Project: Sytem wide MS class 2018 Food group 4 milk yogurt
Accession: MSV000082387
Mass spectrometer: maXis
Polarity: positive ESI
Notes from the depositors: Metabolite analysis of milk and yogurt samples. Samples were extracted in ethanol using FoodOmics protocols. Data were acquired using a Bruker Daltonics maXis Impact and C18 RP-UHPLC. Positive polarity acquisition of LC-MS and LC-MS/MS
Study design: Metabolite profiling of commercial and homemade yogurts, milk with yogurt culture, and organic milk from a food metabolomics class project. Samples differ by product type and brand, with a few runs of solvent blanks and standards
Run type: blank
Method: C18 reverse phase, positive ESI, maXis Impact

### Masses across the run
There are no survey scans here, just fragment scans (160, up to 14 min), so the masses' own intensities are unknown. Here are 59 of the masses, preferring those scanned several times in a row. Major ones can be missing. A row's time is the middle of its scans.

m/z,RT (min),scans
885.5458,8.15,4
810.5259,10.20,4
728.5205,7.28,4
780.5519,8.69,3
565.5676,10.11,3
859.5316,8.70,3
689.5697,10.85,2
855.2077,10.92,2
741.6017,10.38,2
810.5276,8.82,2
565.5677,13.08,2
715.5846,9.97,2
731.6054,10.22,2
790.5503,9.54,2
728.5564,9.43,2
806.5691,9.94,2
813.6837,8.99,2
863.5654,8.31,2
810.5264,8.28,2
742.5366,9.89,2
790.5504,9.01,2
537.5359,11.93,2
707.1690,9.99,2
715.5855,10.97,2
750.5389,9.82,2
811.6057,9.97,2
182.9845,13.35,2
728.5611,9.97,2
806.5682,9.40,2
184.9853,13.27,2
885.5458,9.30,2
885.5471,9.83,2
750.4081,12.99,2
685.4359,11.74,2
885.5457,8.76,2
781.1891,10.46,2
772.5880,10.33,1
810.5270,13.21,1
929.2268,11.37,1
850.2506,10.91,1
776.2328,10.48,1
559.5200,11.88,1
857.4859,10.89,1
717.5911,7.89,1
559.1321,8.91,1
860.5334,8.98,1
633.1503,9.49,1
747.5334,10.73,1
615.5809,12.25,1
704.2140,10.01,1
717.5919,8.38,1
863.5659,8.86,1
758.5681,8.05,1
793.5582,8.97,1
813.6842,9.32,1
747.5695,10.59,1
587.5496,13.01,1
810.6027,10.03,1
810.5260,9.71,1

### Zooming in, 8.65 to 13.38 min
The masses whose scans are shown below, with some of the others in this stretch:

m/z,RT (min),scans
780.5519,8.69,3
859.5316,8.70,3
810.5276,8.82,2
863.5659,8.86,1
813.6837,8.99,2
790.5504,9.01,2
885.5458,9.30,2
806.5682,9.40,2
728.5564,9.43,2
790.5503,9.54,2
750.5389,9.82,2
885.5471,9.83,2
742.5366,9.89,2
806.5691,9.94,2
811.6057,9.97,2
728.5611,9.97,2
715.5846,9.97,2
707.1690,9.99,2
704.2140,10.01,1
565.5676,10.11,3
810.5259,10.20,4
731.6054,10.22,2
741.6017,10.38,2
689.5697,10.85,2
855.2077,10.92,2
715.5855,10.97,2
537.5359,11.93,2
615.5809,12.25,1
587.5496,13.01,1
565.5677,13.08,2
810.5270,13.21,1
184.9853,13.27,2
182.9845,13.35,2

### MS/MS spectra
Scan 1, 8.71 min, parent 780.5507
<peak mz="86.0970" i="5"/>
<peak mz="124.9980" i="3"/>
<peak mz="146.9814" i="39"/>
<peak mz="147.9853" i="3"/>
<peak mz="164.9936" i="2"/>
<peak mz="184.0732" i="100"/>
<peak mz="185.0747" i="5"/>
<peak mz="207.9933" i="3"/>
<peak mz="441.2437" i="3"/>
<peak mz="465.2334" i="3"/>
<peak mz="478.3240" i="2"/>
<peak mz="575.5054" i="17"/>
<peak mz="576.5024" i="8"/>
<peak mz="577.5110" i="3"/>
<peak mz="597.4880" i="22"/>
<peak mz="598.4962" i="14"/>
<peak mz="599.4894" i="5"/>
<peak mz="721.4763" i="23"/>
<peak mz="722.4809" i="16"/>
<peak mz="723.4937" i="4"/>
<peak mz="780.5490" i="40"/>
Best ion formula, uncertain: C42H80NNaO8P+.
Annotated peaks:
  m/z 86.0970 C5H12N+
  m/z 146.9814 C2H5NaO4P+
  m/z 575.5054 C37H67O4+
  m/z 721.4763 C39H71NaO8P+ (C3H9N lost)
  m/z 780.5490 C42H80NNaO8P+ precursor

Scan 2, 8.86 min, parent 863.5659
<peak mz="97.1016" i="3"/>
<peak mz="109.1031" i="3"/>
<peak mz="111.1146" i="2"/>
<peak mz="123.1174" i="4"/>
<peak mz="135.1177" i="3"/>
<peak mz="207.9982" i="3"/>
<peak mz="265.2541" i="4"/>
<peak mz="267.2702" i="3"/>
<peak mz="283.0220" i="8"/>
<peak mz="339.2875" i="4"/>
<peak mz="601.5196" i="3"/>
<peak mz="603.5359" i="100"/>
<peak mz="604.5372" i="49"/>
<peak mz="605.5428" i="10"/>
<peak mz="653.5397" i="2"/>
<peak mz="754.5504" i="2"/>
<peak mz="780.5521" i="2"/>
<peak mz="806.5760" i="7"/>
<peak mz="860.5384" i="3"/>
Ion C45H84O13P+, likely [M+H]+ of C45H83O13P; structure open.
Annotated peaks:
  m/z 123.1174 C9H15+
  m/z 283.0220 C8H12O9P+
  m/z 603.5359 C39H71O4+

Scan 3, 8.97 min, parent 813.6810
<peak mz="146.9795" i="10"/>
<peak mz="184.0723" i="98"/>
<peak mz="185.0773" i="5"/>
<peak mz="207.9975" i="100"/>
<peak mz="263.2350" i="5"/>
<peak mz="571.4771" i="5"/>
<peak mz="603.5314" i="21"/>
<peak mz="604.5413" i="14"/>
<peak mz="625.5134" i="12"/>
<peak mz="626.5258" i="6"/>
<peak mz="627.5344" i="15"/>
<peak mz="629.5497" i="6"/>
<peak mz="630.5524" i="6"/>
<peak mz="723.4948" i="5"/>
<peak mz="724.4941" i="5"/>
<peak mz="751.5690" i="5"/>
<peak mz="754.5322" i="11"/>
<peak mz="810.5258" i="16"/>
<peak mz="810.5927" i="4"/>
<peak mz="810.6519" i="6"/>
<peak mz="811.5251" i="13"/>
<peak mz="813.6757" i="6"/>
Best ion formula, uncertain: C47H94N2O6P+. This scan alone may not settle the call.

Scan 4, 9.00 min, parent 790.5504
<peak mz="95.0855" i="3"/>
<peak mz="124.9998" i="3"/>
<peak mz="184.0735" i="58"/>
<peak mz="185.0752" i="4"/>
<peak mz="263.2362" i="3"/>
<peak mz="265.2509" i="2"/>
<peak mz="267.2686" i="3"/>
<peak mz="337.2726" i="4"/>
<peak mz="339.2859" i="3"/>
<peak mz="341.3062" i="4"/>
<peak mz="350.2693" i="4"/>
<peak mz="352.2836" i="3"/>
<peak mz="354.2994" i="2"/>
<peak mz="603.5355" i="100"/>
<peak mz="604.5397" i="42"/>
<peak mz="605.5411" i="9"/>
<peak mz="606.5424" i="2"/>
Tentatively the lipid PS 36:2 (C42H78NO10P, [M+H]+). The selected precursor is its M+2 isotope peak.

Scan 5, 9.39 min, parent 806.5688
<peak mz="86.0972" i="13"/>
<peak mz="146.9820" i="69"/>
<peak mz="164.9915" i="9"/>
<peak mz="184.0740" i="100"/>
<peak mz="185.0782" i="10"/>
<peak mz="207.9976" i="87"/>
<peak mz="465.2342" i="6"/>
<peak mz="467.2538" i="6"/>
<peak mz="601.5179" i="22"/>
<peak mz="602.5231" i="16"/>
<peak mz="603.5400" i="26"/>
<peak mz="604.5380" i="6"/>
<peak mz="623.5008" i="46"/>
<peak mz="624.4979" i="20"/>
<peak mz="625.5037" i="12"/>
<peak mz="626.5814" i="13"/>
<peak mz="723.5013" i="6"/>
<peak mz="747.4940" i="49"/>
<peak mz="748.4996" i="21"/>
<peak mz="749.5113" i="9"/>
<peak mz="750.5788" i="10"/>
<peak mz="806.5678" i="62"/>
Ion C46H81NO8P+, likely [M+H]+ of C46H80NO8P; structure open.
Annotated peaks:
  m/z 86.0972 C5H12N+
  m/z 467.2538 C25H40O6P+
  m/z 601.5179 C39H69O4+
  m/z 603.5400 C42H69NO+•
  m/z 747.4940 C43H72O8P+ (C3H9N lost)
  m/z 749.5113 C43H74O8P+ (C3H7N lost)
  m/z 750.5788 C44H81NO6P+ (C2O2 lost)
  m/z 806.5678 C46H81NO8P+ precursor

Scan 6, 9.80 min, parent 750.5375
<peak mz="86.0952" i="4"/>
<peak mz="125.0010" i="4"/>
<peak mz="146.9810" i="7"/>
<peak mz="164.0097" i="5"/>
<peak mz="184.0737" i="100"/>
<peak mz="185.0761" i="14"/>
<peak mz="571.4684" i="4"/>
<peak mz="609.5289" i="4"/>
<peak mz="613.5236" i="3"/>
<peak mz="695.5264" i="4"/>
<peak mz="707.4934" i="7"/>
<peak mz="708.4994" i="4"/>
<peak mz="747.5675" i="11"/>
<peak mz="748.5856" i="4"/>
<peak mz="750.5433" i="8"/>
Best ion formula, uncertain: C41H78NNaO7P+. Another ion of the same compound would help confirm this.
Annotated peaks:
  m/z 146.9810 C2H5NaO4P+
  m/z 750.5433 C41H78NNaO7P+ precursor

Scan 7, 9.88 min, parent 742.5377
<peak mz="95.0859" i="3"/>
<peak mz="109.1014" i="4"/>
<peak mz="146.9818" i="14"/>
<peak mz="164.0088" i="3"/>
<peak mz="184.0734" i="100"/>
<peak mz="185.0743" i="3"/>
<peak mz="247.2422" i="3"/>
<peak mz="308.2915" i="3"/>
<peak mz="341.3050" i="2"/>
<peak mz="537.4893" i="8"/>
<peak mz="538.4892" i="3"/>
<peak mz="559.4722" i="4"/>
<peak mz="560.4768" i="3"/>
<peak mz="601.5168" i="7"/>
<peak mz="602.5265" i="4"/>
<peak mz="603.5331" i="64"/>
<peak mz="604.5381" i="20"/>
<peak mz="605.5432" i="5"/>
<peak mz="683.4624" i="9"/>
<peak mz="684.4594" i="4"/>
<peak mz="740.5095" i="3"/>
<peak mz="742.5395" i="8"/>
Best ion formula, uncertain: C41H77NO8P+.
Annotated peaks:
  m/z 109.1014 C8H13+
  m/z 537.4893 C34H65O4+
  m/z 559.4722 C36H63O4+ (C5H14NO4P lost)
  m/z 601.5168 C39H69O4+ (C2H8NO4P lost)
  m/z 602.5265 C35H73NO4P+ (C6H4O4 lost)
  m/z 603.5331 C39H71O4+ (C2H6NO4P lost)
  m/z 683.4624 C38H68O8P+ (C3H9N lost)
  m/z 684.4594 C37H67NO8P+ (C4H10 lost)
  m/z 742.5395 C41H77NO8P+ precursor

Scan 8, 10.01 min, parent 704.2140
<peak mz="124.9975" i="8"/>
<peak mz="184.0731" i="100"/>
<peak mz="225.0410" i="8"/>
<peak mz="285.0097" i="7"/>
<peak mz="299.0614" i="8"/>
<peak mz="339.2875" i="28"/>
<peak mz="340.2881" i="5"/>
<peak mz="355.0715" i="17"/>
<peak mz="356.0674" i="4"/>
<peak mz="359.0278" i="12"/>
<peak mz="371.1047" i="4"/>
Likely siloxane background ion.

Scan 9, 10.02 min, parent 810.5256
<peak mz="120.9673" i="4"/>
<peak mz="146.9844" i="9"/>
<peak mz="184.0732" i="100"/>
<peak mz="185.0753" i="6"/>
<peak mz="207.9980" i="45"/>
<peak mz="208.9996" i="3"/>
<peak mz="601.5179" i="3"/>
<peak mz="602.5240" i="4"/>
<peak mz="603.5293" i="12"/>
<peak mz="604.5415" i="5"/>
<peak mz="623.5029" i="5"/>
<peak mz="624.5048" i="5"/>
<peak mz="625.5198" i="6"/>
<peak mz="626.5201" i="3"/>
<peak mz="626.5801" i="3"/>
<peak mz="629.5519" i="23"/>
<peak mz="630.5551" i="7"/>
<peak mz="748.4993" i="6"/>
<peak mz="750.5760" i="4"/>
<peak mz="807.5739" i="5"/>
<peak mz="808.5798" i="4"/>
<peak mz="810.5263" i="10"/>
Best ion formula, uncertain: C42H78NNaO10P+. Another ion of the same compound would help confirm this.
Annotated peaks:
  m/z 146.9844 C4H4O4P+
  m/z 207.9980 C3H8NNaO6P+
  m/z 629.5519 C41H73O4+ (CH5NNaO6P lost)
  m/z 810.5263 C42H78NNaO10P+ precursor

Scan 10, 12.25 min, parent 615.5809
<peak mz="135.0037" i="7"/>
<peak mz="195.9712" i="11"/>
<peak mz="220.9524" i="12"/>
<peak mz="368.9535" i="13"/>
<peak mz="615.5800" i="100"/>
Likely inorganic or metal-containing ion.

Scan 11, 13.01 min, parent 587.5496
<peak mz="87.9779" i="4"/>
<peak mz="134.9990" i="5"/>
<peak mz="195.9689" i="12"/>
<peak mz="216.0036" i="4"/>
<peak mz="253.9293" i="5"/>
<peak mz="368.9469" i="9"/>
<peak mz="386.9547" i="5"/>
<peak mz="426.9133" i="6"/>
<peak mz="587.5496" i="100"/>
Ion formula C36H72N2NaO2+; adduct and structure open. Another ion of the same compound would help confirm this.

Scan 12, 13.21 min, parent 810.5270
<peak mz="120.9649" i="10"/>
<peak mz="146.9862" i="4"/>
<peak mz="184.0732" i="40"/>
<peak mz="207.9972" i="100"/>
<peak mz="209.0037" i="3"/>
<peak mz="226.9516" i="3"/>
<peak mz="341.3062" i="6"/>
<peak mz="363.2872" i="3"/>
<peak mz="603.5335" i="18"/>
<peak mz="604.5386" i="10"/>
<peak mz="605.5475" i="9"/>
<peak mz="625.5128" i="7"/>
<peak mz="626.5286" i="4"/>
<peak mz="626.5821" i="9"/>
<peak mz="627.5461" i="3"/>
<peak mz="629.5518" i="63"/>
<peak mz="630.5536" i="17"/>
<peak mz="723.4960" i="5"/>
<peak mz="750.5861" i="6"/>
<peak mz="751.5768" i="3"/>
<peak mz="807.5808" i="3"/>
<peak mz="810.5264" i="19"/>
Ion C42H78NNaO10P+, likely [M+Na]+ of C42H78NO10P; structure open. This scan alone may not settle the call.
Annotated peaks:
  m/z 207.9972 C3H8NNaO6P+
  m/z 341.3062 C21H41O3+
  m/z 626.5821 C40H77NNaO2+ (C2HO8P lost)
  m/z 629.5518 C41H73O4+ (CH5NNaO6P lost)
  m/z 810.5264 C42H78NNaO10P+ precursor

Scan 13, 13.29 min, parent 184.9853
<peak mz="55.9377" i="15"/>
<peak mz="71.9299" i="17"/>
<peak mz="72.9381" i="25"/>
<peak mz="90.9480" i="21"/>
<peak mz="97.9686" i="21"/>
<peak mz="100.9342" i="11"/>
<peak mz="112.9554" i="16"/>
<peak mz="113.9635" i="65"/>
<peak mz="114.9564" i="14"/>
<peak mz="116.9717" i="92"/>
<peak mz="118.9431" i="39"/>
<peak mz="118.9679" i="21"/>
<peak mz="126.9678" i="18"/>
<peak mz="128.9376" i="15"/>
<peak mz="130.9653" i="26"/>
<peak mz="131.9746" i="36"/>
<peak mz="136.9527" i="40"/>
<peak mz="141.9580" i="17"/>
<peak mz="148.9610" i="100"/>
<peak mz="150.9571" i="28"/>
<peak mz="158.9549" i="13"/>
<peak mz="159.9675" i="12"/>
Likely inorganic or metal-containing ion.

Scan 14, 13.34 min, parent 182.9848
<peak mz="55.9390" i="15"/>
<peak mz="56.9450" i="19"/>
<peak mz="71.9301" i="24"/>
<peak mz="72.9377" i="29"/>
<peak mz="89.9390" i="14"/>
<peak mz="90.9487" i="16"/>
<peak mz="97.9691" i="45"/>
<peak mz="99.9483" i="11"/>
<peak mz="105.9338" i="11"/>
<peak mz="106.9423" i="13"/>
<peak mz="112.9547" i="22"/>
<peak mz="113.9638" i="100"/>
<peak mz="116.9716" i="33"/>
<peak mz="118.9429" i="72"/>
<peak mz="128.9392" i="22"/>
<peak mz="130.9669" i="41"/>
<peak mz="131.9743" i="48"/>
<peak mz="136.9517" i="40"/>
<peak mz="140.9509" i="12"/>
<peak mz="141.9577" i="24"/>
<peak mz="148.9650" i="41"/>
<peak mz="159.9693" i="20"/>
Likely inorganic or metal-containing ion.

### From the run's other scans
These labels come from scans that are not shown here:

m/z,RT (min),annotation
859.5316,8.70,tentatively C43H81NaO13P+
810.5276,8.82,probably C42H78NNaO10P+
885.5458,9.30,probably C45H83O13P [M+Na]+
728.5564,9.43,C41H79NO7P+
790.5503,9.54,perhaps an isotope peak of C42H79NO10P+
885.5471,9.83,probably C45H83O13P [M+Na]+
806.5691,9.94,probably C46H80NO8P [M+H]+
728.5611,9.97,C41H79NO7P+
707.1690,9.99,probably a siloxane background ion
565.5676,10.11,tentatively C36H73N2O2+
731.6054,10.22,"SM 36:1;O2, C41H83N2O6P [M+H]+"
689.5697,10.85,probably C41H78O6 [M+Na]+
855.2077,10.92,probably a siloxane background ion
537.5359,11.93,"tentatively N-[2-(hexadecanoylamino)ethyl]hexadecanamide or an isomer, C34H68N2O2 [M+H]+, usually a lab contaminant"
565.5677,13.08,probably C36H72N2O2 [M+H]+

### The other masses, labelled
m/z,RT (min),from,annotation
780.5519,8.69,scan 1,tentatively C42H80NNaO8P+
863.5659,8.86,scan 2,probably C45H83O13P [M+H]+
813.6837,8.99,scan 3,tentatively C47H94N2O6P+
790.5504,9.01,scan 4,perhaps an isotope peak of C42H79NO10P+
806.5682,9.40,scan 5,probably C46H80NO8P [M+H]+
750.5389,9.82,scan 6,tentatively C41H78NNaO7P+
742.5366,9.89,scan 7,tentatively C41H77NO8P+
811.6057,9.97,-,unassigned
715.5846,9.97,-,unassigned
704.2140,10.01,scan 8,probably a siloxane background ion
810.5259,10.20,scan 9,tentatively C42H78NNaO10P+
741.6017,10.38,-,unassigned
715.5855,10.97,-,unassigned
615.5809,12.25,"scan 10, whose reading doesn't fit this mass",unassigned
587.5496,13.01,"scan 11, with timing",probably [M+Na]+ of the molecule that gives 565.5677 (C36H72N2O2)
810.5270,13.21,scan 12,probably C42H78NO10P [M+Na]+
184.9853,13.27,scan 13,probably an inorganic or metal-containing ion
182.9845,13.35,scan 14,probably an inorganic or metal-containing ion

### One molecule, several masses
- At 13.08 min, 2 masses probably come from one molecule, C36H72N2O2: 565.5677 [M+H]+ and 587.5496 [M+Na]+.